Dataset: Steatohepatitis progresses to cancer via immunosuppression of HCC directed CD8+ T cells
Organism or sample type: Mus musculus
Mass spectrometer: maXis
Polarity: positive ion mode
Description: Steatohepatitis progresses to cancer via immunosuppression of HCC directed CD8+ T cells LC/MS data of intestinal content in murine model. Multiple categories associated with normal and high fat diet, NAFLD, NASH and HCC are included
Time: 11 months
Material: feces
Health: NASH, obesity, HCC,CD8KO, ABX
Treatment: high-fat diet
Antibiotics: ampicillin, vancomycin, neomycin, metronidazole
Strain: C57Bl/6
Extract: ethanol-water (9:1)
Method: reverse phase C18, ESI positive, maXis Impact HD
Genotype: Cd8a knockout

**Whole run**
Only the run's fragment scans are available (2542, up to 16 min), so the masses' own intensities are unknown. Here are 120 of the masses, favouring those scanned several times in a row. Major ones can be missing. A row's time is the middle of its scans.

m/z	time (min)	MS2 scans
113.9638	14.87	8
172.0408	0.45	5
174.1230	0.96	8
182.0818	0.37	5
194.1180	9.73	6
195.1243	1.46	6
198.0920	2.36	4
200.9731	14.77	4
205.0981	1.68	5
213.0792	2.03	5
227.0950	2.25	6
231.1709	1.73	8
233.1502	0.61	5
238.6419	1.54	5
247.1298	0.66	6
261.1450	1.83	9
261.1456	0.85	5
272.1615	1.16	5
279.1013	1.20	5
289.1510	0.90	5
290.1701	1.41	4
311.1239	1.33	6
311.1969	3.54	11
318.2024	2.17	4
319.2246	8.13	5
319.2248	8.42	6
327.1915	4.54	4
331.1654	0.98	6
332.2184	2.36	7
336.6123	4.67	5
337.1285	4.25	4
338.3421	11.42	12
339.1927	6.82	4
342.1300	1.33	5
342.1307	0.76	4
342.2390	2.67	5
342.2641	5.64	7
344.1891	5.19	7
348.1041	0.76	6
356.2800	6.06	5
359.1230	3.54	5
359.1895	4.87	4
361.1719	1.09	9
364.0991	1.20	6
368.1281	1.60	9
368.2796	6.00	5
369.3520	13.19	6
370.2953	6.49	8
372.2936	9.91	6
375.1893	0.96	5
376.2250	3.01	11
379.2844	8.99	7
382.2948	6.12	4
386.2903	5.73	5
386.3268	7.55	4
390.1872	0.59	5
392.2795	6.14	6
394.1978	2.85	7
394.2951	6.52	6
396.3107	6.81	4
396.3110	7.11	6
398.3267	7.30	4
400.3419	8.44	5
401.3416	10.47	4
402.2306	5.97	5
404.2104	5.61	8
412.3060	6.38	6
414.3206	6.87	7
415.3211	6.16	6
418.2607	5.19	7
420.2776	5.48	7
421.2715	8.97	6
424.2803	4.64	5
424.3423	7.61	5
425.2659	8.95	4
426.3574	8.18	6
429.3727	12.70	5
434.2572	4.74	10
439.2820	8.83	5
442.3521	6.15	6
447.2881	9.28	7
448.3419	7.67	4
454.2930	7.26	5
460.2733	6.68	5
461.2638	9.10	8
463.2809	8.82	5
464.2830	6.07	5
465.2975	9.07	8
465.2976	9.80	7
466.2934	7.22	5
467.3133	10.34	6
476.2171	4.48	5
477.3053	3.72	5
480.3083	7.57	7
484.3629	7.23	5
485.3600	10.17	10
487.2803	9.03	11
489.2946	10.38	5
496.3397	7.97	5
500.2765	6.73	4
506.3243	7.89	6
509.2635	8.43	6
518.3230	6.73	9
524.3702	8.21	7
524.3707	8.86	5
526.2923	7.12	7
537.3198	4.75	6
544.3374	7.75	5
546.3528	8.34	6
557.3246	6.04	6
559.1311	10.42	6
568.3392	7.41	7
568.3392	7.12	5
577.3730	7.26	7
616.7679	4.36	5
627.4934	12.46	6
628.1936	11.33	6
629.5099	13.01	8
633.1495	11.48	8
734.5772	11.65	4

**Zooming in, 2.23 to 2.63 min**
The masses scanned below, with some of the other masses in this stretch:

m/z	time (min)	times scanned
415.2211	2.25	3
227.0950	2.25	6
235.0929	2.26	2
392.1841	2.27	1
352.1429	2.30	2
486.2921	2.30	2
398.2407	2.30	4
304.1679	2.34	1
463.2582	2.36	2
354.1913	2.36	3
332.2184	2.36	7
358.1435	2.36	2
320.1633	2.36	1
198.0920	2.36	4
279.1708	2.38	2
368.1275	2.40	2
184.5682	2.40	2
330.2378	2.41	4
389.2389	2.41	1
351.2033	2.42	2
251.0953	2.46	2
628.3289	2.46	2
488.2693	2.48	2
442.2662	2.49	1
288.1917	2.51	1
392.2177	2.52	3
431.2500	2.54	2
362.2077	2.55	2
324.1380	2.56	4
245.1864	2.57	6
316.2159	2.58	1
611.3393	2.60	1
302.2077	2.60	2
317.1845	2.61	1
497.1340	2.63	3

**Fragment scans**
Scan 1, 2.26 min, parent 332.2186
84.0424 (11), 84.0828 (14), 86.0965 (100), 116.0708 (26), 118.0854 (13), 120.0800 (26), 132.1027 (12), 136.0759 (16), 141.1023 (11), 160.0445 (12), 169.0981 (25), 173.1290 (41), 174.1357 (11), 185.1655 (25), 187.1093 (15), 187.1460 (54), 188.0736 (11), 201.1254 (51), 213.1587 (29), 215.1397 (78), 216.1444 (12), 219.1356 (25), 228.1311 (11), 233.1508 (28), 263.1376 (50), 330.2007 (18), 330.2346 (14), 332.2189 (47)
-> C15H30N3O5+; most likely C15H29N3O5 as [M+H]+. No structure assigned. (p = 0.94).
Peak assignments: 86.0965: C5H12N+; 116.0708: C5H10NO2+; 118.0854: C5H12NO2+; 120.0800: C8H10N+; 132.1027: C6H14NO2+; 136.0759: C8H10NO+; 141.1023: C7H13N2O+; 169.0981: C8H13N2O2+; 173.1290: C8H17N2O2+; 185.1655: C10H21N2O+; 187.1093: C8H15N2O3+; 213.1587: C11H21N2O2+; 215.1397: C10H19N2O3+; 233.1508: C10H21N2O4+ (C5H9NO lost); 332.2189: C15H30N3O5+ precursor

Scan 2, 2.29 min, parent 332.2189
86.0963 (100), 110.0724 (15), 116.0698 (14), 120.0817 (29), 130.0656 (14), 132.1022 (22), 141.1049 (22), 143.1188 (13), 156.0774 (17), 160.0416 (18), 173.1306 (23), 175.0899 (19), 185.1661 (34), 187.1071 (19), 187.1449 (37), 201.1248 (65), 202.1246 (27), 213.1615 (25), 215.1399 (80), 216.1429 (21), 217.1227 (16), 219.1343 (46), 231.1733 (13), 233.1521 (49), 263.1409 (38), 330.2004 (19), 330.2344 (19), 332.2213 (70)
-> C15H30N3O5+; most likely C15H29N3O5 as [M+H]+. No structure assigned. (p = 0.95).
Peak assignments: 86.0963: C5H12N+; 116.0698: C5H10NO2+; 120.0817: C8H10N+; 130.0656: C9H8N+; 132.1022: C6H14NO2+; 143.1188: C7H15N2O+; 156.0774: C6H10N3O2+; 173.1306: C13H17+; 185.1661: C10H21N2O+; 187.1071: C8H15N2O3+; 187.1449: C9H19N2O2+; 201.1248: C9H17N2O3+; 202.1246: C13H16NO+; 213.1615: C11H21N2O2+; 215.1399: C10H19N2O3+; 217.1227: C14H17O2+; 219.1343: C9H19N2O4+; 332.2213: C15H30N3O5+ precursor

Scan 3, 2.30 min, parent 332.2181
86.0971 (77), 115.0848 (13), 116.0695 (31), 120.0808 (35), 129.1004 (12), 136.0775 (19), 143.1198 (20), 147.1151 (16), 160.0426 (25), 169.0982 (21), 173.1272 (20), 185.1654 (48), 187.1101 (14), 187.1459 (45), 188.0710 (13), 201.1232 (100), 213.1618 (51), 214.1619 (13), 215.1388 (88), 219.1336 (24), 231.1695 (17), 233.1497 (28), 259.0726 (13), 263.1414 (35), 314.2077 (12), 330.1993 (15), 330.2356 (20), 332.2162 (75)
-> C15H30N3O5+; most likely C15H29N3O5 as [M+H]+. No structure assigned. (p = 0.96).
Peak assignments: 86.0971: C5H12N+; 115.0848: C5H11N2O+; 116.0695: C5H10NO2+; 120.0808: C8H10N+; 129.1004: C6H13N2O+; 147.1151: C11H15+; 169.0982: C8H13N2O2+; 173.1272: C8H17N2O2+; 185.1654: C10H21N2O+; 187.1101: C13H15O+; 201.1232: C9H17N2O3+; 213.1618: C11H21N2O2+; 215.1388: C10H19N2O3+; 219.1336: C9H19N2O4+; 231.1695: C11H23N2O3+; 233.1497: C10H21N2O4+ (C5H9NO lost); 314.2077: C15H28N3O4+ (H2O lost); 332.2162: C15H30N3O5+ precursor

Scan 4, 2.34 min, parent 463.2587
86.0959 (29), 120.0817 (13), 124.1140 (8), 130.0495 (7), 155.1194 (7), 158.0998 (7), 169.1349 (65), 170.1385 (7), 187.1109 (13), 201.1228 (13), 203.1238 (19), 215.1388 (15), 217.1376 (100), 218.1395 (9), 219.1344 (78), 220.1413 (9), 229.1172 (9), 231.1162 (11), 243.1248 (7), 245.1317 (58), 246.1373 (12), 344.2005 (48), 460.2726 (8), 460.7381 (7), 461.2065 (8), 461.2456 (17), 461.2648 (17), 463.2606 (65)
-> C20H39N4O6S+; most likely C20H38N4O6S as [M+H]+. No structure assigned. (p = 0.96).
Peak assignments: 86.0959: C5H12N+; 120.0817: C8H10N+; 130.0495: C5H8NO3+; 155.1194: C8H15N2O+; 158.0998: C8H16NS+; 169.1349: C9H17N2O+; 187.1109: C13H15O+; 201.1228: C9H17N2O3+; 215.1388: C10H19N2O3+; 217.1376: C10H21N2OS+; 219.1344: C9H19N2O4+; 229.1172: C10H17N2O4+; 344.2005: C16H30N3O3S+; 463.2606: C20H39N4O6S+ precursor

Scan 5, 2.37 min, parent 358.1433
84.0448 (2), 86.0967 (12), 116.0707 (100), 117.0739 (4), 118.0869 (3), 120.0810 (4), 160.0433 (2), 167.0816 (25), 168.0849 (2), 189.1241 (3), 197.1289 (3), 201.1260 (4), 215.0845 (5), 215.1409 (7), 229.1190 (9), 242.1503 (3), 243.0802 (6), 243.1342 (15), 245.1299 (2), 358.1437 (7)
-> C15H24N3O5S+; most likely C15H23N3O5S as [M+H]+. No structure assigned. (p = 0.90).
Peak assignments: 86.0967: C5H12N+; 116.0707: C5H10NO2+; 167.0816: C8H11N2O2+; 215.0845: C9H15N2O2S+; 229.1190: C10H17N2O4+; 243.0802: C10H15N2O3S+; 243.1342: C11H19N2O4+; 358.1437: C15H24N3O5S+ precursor
Chance of each structure: CSCCC(NC(=O)C1CCC(=O)N1)C(=O)N1CCCC1C(=O)O as [M+H]+ (in silico): 21%; Glu-Met-Pro, CSCCC(NC(=O)C(N)CCC(=O)O)C(=O)N1CCCC1C(=O)O as [M+H-H2O]+: 5%; none of these: 74%

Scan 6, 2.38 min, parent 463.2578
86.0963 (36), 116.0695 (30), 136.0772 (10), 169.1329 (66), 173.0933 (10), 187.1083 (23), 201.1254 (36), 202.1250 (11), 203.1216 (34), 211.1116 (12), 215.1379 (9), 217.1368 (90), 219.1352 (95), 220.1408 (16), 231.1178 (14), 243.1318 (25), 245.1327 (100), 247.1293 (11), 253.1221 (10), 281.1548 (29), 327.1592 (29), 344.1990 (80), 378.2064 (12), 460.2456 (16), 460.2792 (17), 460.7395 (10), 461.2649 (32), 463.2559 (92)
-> C20H39N4O6S+; most likely C20H38N4O6S as [M+H]+. No structure assigned. (p = 0.95).
Peak assignments: 86.0963: C5H12N+; 116.0695: C5H10NO2+; 169.1329: C9H17N2O+; 173.0933: C7H13N2O3+; 187.1083: C8H15N2O3+; 202.1250: C10H20NOS+; 203.1216: C9H19N2OS+; 215.1379: C10H19N2O3+; 217.1368: C10H21N2OS+; 219.1352: C9H19N2O4+; 247.1293: C10H19N2O5+; 378.2064: C16H32N3O5S+ (C4H7NO lost); 463.2559: C20H39N4O6S+ precursor

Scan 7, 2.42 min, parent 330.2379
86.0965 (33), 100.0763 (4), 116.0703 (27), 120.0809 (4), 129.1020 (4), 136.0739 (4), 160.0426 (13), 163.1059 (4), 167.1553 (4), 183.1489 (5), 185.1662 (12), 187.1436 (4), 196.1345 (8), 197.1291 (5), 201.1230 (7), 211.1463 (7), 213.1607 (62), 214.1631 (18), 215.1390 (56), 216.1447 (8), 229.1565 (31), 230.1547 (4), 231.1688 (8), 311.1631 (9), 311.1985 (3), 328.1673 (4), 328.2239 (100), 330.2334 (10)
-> The ion is C16H32N3O4+. (p = 0.98).
Peak assignments: 86.0965: C5H12N+; 100.0763: C5H10NO+; 116.0703: C5H10NO2+; 120.0809: C8H10N+; 129.1020: C6H13N2O+; 163.1059: C6H15N2O3+; 167.1553: C10H19N2+; 183.1489: C10H19N2O+; 185.1662: C10H21N2O+; 187.1436: C9H19N2O2+; 196.1345: C11H18NO2+; 197.1291: C10H17N2O2+; 201.1230: C9H17N2O3+; 211.1463: C11H19N2O2+; 213.1607: C11H21N2O2+; 215.1390: C10H19N2O3+; 230.1547: C15H20NO+; 231.1688: C11H23N2O3+ (C5H9NO lost)

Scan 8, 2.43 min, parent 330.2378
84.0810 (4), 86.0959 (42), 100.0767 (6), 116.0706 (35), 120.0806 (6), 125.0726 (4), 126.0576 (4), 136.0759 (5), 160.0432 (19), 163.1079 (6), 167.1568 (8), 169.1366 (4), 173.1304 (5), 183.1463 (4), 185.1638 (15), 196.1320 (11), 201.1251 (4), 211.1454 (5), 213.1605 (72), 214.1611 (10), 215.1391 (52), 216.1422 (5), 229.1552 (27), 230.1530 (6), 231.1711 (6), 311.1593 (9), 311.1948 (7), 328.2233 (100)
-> The ion is C16H32N3O4+. (p = 0.98).
Peak assignments: 86.0959: C5H12N+; 100.0767: C5H10NO+; 116.0706: C5H10NO2+; 120.0806: C8H10N+; 136.0759: C8H10NO+; 163.1079: C6H15N2O3+; 173.1304: C13H17+; 185.1638: C10H21N2O+; 196.1320: C11H18NO2+; 211.1454: C11H19N2O2+; 213.1605: C11H21N2O2+; 215.1391: C10H19N2O3+; 229.1552: C11H21N2O3+; 230.1530: C15H20NO+; 231.1711: C11H23N2O3+ (C5H9NO lost)

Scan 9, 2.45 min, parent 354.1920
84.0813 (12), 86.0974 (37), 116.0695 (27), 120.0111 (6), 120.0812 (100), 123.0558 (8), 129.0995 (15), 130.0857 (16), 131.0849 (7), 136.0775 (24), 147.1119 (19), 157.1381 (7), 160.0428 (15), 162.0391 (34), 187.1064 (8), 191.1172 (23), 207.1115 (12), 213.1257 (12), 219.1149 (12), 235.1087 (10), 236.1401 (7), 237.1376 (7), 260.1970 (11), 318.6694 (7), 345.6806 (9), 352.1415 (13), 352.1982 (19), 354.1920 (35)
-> Low-mass fragments fit 120.0812 C8H10N+, 116.0695 C5H10NO2+, 86.0974 C5H12N+, 84.0813 C5H10N+. Commonly read as 120.0812 (phenylalanine immonium), 86.0974 (leucine or isoleucine immonium), though other structures fit. No formula scored well. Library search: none.

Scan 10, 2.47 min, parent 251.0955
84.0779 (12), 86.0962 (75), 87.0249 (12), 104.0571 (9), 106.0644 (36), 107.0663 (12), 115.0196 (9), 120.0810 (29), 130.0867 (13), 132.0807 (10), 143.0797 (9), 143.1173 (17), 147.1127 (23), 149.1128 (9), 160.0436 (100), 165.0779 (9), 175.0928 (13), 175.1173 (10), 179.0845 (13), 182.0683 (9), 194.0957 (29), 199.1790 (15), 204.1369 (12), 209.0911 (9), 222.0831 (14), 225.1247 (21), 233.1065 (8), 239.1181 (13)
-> Low-mass fragments fit 120.0810 C8H10N+, 86.0962 C5H12N+. Commonly read as 120.0810 (phenylalanine immonium), 86.0962 (leucine or isoleucine immonium), though other structures fit. No formula scored well. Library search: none.

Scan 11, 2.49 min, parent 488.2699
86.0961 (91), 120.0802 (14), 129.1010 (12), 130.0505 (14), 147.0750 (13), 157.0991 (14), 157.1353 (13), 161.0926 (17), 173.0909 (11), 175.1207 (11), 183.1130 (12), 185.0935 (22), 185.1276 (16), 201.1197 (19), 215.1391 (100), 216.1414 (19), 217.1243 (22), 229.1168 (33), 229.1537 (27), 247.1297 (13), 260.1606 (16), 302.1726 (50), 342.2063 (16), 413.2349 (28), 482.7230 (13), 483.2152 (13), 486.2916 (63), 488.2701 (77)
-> Ion formula probably C21H38N5O8+. This spectrum alone may not be enough to confirm it. (p = 0.61).
Peak assignments: 86.0961: C5H12N+; 120.0802: C8H10N+; 129.1010: C6H13N2O+; 130.0505: C5H8NO3+; 161.0926: C6H13N2O3+; 173.0909: C7H13N2O3+; 183.1130: C9H15N2O2+; 185.0935: C8H13N2O3+; 185.1276: C9H17N2O2+; 215.1391: C10H19N2O3+; 217.1243: C14H17O2+; 229.1537: C11H21N2O3+; 247.1297: C10H19N2O5+; 260.1606: C11H22N3O4+; 413.2349: C19H33N4O6+ (C2H5NO2 lost); 488.2701: C21H38N5O8+ precursor

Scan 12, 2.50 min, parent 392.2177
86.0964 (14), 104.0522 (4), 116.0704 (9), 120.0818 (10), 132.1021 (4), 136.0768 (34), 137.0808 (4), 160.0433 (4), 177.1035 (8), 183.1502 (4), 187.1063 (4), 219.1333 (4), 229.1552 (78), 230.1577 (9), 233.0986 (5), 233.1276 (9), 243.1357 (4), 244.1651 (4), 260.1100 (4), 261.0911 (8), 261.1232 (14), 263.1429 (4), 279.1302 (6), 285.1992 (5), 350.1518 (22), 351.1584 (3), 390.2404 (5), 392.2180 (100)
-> Tentatively Tyr-Pro-Ile, CCC(C)C(NC(=O)C1CCCN1C(=O)C(N)Cc1ccc(O)cc1)C(=O)O or a related isomer (C20H29N3O5, [M+H]+). (p = 0.51).
Peak assignments: 86.0964: C5H12N+; 116.0704: C5H10NO2+; 120.0818: C8H10N+; 132.1021: C6H14NO2+; 136.0768: C8H10NO+; 177.1035: C10H13N2O+; 183.1502: C10H19N2O+; 187.1063: C8H15N2O3+; 219.1333: C9H19N2O4+; 229.1552: C11H21N2O3+; 233.1276: C13H17N2O2+; 244.1651: C11H22N3O3+; 261.1232: C14H17N2O3+; 263.1429: C19H19O+; 392.2180: C20H30N3O5+ precursor
Chance of each structure for C20H29N3O5 [M+H]+: Tyr-Pro-Ile, CCC(C)C(NC(=O)C1CCCN1C(=O)C(N)Cc1ccc(O)cc1)C(=O)O: 7%; Tyr-Pro-Leu, CC(C)CC(NC(=O)C1CCCN1C(=O)C(N)Cc1ccc(O)cc1)C(=O)O: 4%; none of these: 89%

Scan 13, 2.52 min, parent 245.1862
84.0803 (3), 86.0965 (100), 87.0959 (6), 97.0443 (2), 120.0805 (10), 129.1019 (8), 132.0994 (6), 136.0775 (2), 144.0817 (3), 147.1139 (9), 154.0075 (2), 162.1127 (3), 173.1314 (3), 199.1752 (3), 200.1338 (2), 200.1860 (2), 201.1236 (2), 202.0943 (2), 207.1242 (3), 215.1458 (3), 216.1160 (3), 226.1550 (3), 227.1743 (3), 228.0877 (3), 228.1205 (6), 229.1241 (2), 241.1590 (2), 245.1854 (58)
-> C12H25N2O3+; most likely C12H24N2O3 as [M+H]+. No structure assigned. (p = 0.86). Class: Carboxylic acids and derivatives. A better scan would help confirm this.
Peak assignments: 86.0965: C5H12N+; 120.0805: C8H10N+; 129.1019: C6H13N2O+; 147.1139: C6H15N2O2+ (C6H10O lost); 245.1854: C12H25N2O3+ precursor
Chance of each structure for C12H24N2O3 [M+H]+: Leucylleucine, CC(C)CC(N)C(=O)NC(CC(C)C)C(=O)O: 23%; H-Leu-Ile-OH, CCC(C)C(NC(=O)C(N)CC(C)C)C(=O)O: 5%; none of these: 72%

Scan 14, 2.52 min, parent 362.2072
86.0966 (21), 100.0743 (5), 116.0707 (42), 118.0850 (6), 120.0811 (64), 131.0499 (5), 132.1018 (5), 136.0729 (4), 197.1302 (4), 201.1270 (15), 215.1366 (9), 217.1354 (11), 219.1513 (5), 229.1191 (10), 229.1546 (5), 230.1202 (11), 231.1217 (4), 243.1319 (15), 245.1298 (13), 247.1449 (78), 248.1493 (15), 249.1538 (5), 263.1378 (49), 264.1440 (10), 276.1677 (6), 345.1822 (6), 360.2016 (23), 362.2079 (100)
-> C19H28N3O4+; most likely C19H27N3O4 as [M+H]+. No structure assigned. (p = 0.97).
Peak assignments: 86.0966: C5H12N+; 100.0743: C5H10NO+; 116.0707: C5H10NO2+; 118.0850: C5H12NO2+; 120.0811: C8H10N+; 131.0499: C9H7O+; 132.1018: C6H14NO2+; 201.1270: C14H17O+; 215.1366: C10H19N2O3+; 217.1354: C13H17N2O+; 219.1513: C13H19N2O+; 229.1191: C10H17N2O4+; 229.1546: C11H21N2O3+; 243.1319: C11H19N2O4+; 245.1298: C14H17N2O2+; 247.1449: C14H19N2O2+; 263.1378: C14H19N2O3+ (C5H9NO lost); 276.1677: C15H22N3O2+ (C4H6O2 lost); 345.1822: C19H25N2O4+ (NH3 lost); 362.2079: C19H28N3O4+ precursor

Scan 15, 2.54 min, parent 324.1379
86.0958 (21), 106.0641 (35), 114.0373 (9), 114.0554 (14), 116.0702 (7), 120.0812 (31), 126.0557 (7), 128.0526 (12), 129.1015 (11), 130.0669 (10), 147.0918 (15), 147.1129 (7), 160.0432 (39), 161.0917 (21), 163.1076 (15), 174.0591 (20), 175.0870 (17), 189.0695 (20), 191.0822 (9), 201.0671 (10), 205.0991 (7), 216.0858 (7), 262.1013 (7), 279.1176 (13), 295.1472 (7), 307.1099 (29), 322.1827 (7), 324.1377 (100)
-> Tentatively CC1(C)SC(CNC(=O)C(N)c2ccccc2)NC1C(=O)O or a related isomer (C15H21N3O3S, [M+H]+). (p = 0.51).
Peak assignments: 86.0958: C5H12N+; 106.0641: C7H8N+; 114.0373: C5H8NS+; 114.0554: C5H8NO2+; 116.0702: C5H10NO2+; 120.0812: C8H10N+; 126.0557: C6H8NO2+; 128.0526: C6H10NS+; 129.1015: C6H13N2O+; 130.0669: C6H12NS+; 147.0918: C9H11N2+; 147.1129: C6H15N2O2+; 160.0432: C6H10NO2S+; 161.0917: C6H13N2O3+; 163.1076: C6H15N2O3+; 174.0591: C7H12NO2S+; 175.0870: C10H11N2O+; 189.0695: C7H13N2O2S+; 191.0822: C10H11N2O2+; 216.0858: C13H14NS+; 262.1013: C13H16N3OS+ (C2H6O2 lost); 279.1176: C14H19N2O2S+ (CH3NO lost); 307.1099: C15H19N2O3S+ (NH3 lost); 324.1377: C15H22N3O3S+ precursor
Chance of each structure for C15H21N3O3S [M+H]+: CC1(C)SC(CNC(=O)C(N)c2ccccc2)NC1C(=O)O: 42%; CC1(C)SC(C(N)C(=O)NCc2ccccc2)NC1C(=O)O: 4%; none of these: 54%

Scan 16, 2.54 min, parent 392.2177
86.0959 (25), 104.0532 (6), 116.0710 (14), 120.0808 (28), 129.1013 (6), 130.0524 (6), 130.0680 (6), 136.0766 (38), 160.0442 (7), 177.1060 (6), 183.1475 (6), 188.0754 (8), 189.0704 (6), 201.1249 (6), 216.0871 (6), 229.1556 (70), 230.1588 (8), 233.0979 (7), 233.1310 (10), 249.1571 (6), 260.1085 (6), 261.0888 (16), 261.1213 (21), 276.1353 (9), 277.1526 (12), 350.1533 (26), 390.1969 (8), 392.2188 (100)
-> Tentatively Tyr-Pro-Ile, CCC(C)C(NC(=O)C1CCCN1C(=O)C(N)Cc1ccc(O)cc1)C(=O)O or a related isomer (C20H29N3O5, [M+H]+). (p = 0.50).
Peak assignments: 86.0959: C5H12N+; 116.0710: C5H10NO2+; 120.0808: C8H10N+; 129.1013: C6H13N2O+; 136.0766: C8H10NO+; 183.1475: C10H19N2O+; 189.0704: C15H9+; 201.1249: C9H17N2O3+; 216.0871: C9H14NO5+; 229.1556: C11H21N2O3+; 233.0979: C17H13O+; 233.1310: C18H17+; 260.1085: C18H14NO+; 261.0888: C13H13N2O4+; 261.1213: C14H17N2O3+; 277.1526: C15H21N2O3+; 392.2188: C20H30N3O5+ precursor
Chance of each structure for C20H29N3O5 [M+H]+: Tyr-Pro-Ile, CCC(C)C(NC(=O)C1CCCN1C(=O)C(N)Cc1ccc(O)cc1)C(=O)O: 7%; Tyr-Pro-Leu, CC(C)CC(NC(=O)C1CCCN1C(=O)C(N)Cc1ccc(O)cc1)C(=O)O: 4%; none of these: 89%

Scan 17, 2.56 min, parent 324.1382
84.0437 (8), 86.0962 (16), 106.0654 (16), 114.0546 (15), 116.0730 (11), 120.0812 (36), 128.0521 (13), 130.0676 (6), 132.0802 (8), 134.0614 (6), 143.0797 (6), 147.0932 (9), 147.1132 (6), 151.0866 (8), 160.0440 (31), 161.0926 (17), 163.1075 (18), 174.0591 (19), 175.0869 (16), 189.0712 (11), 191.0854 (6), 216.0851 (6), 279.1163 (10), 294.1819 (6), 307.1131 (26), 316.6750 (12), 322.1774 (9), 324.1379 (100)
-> [M+H]+ of C15H21N3O3S; best candidate, uncertain: CC1(C)SC(CNC(=O)C(N)c2ccccc2)NC1C(=O)O. (p = 0.53).
Peak assignments: 84.0437: C4H6NO+; 86.0962: C5H12N+; 106.0654: C7H8N+; 114.0546: C5H8NO2+; 120.0812: C8H10N+; 128.0521: C6H10NS+; 130.0676: C6H12NS+; 132.0802: C9H10N+; 134.0614: C8H8NO+; 143.0797: C6H11N2O2+; 147.1132: C6H15N2O2+; 151.0866: C8H11N2O+; 160.0440: C6H10NO2S+; 161.0926: C6H13N2O3+; 163.1075: C6H15N2O3+; 174.0591: C7H12NO2S+; 175.0869: C10H11N2O+; 191.0854: C7H15N2O2S+; 216.0851: C13H14NS+; 279.1163: C14H19N2O2S+ (CH3NO lost); 307.1131: C15H19N2O3S+ (NH3 lost); 324.1379: C15H22N3O3S+ precursor
Chance of each structure for C15H21N3O3S [M+H]+: CC1(C)SC(CNC(=O)C(N)c2ccccc2)NC1C(=O)O: 53%; none of these: 47%

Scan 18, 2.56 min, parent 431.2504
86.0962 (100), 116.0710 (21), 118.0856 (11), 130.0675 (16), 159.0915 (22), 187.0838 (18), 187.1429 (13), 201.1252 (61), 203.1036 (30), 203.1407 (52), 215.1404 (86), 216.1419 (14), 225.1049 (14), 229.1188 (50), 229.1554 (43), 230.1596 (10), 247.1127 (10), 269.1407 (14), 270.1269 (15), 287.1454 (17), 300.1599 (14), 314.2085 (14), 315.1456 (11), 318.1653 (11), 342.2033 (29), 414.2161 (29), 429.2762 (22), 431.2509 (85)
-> C19H35N4O7+; most likely C19H34N4O7 as [M+H]+. No structure assigned. A better scan would help confirm this. (p = 0.92).
Peak assignments: 86.0962: C5H12N+; 116.0710: C5H10NO2+; 118.0856: C5H12NO2+; 159.0915: C10H11N2+; 187.1429: C9H19N2O2+; 203.1036: C8H15N2O4+; 215.1404: C10H19N2O3+; 229.1188: C10H17N2O4+; 229.1554: C11H21N2O3+; 270.1269: C8H20N3O7+; 300.1599: C18H22NO3+; 314.2085: C15H28N3O4+; 318.1653: C13H24N3O6+; 342.2033: C16H28N3O5+ (C3H7NO2 lost); 431.2509: C19H35N4O7+ precursor

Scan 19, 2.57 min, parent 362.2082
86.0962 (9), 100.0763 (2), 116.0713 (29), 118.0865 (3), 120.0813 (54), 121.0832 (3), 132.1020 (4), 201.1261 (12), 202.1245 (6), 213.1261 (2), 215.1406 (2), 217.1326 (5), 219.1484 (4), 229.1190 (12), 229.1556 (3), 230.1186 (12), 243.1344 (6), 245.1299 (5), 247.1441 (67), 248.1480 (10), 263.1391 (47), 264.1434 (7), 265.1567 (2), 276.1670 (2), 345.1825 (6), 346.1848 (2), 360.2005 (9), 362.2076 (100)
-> Tentatively Val-Phe-Pro, CC(C)C(N)C(=O)NC(Cc1ccccc1)C(=O)N1CCCC1C(=O)O or a related isomer (C19H27N3O4, [M+H]+). (p = 0.51).
Peak assignments: 86.0962: C5H12N+; 116.0713: C5H10NO2+; 118.0865: C5H12NO2+; 120.0813: C8H10N+; 132.1020: C6H14NO2+; 201.1261: C14H17O+; 202.1245: C13H16NO+; 217.1326: C13H17N2O+; 219.1484: C13H19N2O+; 229.1190: C10H17N2O4+; 229.1556: C11H21N2O3+; 230.1186: C14H16NO2+; 243.1344: C11H19N2O4+; 245.1299: C14H17N2O2+; 247.1441: C14H19N2O2+; 263.1391: C14H19N2O3+ (C5H9NO lost); 345.1825: C19H25N2O4+ (NH3 lost); 362.2076: C19H28N3O4+ precursor

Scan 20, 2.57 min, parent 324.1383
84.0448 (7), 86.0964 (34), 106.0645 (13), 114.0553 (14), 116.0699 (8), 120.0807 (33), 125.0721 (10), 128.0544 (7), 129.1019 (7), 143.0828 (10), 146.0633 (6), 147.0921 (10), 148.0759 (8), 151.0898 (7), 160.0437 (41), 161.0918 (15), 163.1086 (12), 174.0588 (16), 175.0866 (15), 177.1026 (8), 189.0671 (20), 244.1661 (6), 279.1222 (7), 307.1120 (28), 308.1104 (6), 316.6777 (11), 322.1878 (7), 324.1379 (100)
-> [M+H]+ of C15H21N3O3S; best candidate, uncertain: CC1(C)SC(CNC(=O)C(N)c2ccccc2)NC1C(=O)O. (p = 0.52).
Peak assignments: 84.0448: C4H6NO+; 86.0964: C5H12N+; 106.0645: C7H8N+; 114.0553: C5H8NO2+; 116.0699: C5H10NO2+; 120.0807: C8H10N+; 125.0721: C6H9N2O+; 128.0544: C6H10NS+; 129.1019: C6H13N2O+; 143.0828: C6H11N2O2+; 146.0633: C6H12NOS+; 147.0921: C9H11N2+; 148.0759: C9H10NO+; 151.0898: C5H15N2OS+; 160.0437: C6H10NO2S+; 161.0918: C6H13N2O3+; 163.1086: C6H15N2O3+; 174.0588: C7H12NO2S+; 175.0866: C10H11N2O+; 177.1026: C10H13N2O+; 307.1120: C15H19N2O3S+ (NH3 lost); 324.1379: C15H22N3O3S+ precursor
Chance of each structure for C15H21N3O3S [M+H]+: CC1(C)SC(CNC(=O)C(N)c2ccccc2)NC1C(=O)O: 52%; none of these: 48%

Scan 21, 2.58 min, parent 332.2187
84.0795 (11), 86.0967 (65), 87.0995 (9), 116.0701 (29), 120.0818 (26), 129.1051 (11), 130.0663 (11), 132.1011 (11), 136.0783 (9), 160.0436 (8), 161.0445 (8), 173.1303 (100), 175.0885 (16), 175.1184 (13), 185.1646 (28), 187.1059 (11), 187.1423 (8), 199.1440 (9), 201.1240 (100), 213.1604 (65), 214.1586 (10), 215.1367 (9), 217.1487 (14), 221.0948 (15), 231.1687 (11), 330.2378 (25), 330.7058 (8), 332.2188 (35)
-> C15H30N3O5+; most likely C15H29N3O5 as [M+H]+. No structure assigned. A better scan would help confirm this. (p = 0.91).
Peak assignments: 84.0795: C5H10N+; 86.0967: C5H12N+; 116.0701: C5H10NO2+; 120.0818: C8H10N+; 130.0663: C9H8N+; 132.1011: C6H14NO2+; 161.0445: C6H9O5+; 185.1646: C10H21N2O+; 187.1059: C8H15N2O3+; 187.1423: C9H19N2O2+; 199.1440: C10H19N2O2+; 201.1240: C9H17N2O3+; 213.1604: C11H21N2O2+; 215.1367: C10H19N2O3+; 231.1687: C11H23N2O3+; 332.2188: C15H30N3O5+ precursor

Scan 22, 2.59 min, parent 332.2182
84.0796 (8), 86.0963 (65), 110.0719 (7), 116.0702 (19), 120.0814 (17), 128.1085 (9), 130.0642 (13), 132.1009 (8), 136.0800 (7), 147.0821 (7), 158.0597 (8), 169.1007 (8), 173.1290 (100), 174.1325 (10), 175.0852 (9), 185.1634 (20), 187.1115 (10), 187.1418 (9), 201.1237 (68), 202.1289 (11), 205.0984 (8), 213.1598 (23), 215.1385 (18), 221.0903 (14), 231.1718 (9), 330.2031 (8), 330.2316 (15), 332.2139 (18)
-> Ion formula probably C15H30N3O5+. (p = 0.60).
Peak assignments: 84.0796: C5H10N+; 86.0963: C5H12N+; 110.0719: C5H8N3+; 116.0702: C5H10NO2+; 120.0814: C8H10N+; 128.1085: C7H14NO+; 130.0642: C9H8N+; 132.1009: C6H14NO2+; 158.0597: C10H8NO+; 169.1007: C13H13+; 173.1290: C8H17N2O2+; 175.0852: C10H11N2O+; 185.1634: C10H21N2O+; 187.1115: C13H15O+; 201.1237: C9H17N2O3+; 213.1598: C11H21N2O2+; 215.1385: C10H19N2O3+; 231.1718: C11H23N2O3+; 332.2139: C15H30N3O5+ precursor
Chance of each structure for C15H29N3O5 [M+H]+: Ser-Ile-Ile, CCC(C)C(NC(=O)C(NC(=O)C(N)CO)C(C)CC)C(=O)O: 19%; Ser-Leu-Leu, CC(C)CC(NC(=O)C(CC(C)C)NC(=O)C(N)CO)C(=O)O: 15%; Ser-Ile-Leu, CCC(C)C(NC(=O)C(N)CO)C(=O)NC(CC(C)C)C(=O)O: 7%; Ser-Leu-Ile, CCC(C)C(NC(=O)C(CC(C)C)NC(=O)C(N)CO)C(=O)O: 6%; Leu-Val-Thr, CC(C)CC(N)C(=O)NC(C(=O)NC(C(=O)O)C(C)O)C(C)C: 4%; none of these: 49%

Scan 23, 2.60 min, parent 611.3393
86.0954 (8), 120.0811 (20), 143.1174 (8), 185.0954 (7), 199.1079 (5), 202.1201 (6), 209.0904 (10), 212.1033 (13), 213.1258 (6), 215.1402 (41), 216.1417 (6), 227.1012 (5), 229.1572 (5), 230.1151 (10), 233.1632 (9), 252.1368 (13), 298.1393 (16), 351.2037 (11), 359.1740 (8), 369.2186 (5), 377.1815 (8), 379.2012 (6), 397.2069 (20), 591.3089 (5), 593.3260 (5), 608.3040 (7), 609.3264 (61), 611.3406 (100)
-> Low-mass fragments fit 120.0811 C8H10N+, 86.0954 C5H12N+. Commonly read as 120.0811 (phenylalanine immonium), though other structures fit. No formula scored well. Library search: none.

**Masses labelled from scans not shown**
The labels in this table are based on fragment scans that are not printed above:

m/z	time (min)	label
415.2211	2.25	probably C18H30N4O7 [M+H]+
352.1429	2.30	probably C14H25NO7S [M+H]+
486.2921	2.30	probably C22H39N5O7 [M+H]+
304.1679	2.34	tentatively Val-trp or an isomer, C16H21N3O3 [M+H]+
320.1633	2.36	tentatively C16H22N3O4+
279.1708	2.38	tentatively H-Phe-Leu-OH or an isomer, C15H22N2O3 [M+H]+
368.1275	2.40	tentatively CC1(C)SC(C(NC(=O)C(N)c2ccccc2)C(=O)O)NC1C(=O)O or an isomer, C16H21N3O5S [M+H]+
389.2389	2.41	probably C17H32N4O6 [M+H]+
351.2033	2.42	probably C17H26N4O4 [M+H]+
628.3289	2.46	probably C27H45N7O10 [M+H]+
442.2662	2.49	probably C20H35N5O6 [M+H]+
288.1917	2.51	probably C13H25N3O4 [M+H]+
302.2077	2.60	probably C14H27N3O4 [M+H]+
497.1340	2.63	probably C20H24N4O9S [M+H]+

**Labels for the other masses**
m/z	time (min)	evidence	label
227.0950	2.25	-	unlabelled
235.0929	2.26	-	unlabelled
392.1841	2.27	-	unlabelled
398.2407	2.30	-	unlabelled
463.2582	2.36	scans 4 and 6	probably C20H38N4O6S [M+H]+
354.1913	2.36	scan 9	unlabelled
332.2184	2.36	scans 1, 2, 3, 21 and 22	probably C15H29N3O5 [M+H]+
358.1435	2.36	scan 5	probably C15H23N3O5S [M+H]+
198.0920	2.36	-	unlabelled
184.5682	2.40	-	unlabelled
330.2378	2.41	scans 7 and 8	C16H32N3O4+
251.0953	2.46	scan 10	unlabelled
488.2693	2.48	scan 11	tentatively C21H38N5O8+
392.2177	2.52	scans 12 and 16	tentatively Tyr-Pro-Ile or an isomer, C20H29N3O5 [M+H]+
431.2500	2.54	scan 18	probably C19H34N4O7 [M+H]+
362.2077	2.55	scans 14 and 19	tentatively Val-Phe-Pro or an isomer, C19H27N3O4 [M+H]+
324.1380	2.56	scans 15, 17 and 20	tentatively CC1(C)SC(CNC(=O)C(N)c2ccccc2)NC1C(=O)O or an isomer, C15H21N3O3S [M+H]+
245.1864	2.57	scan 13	probably C12H24N2O3 [M+H]+
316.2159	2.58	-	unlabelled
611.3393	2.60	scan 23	unlabelled
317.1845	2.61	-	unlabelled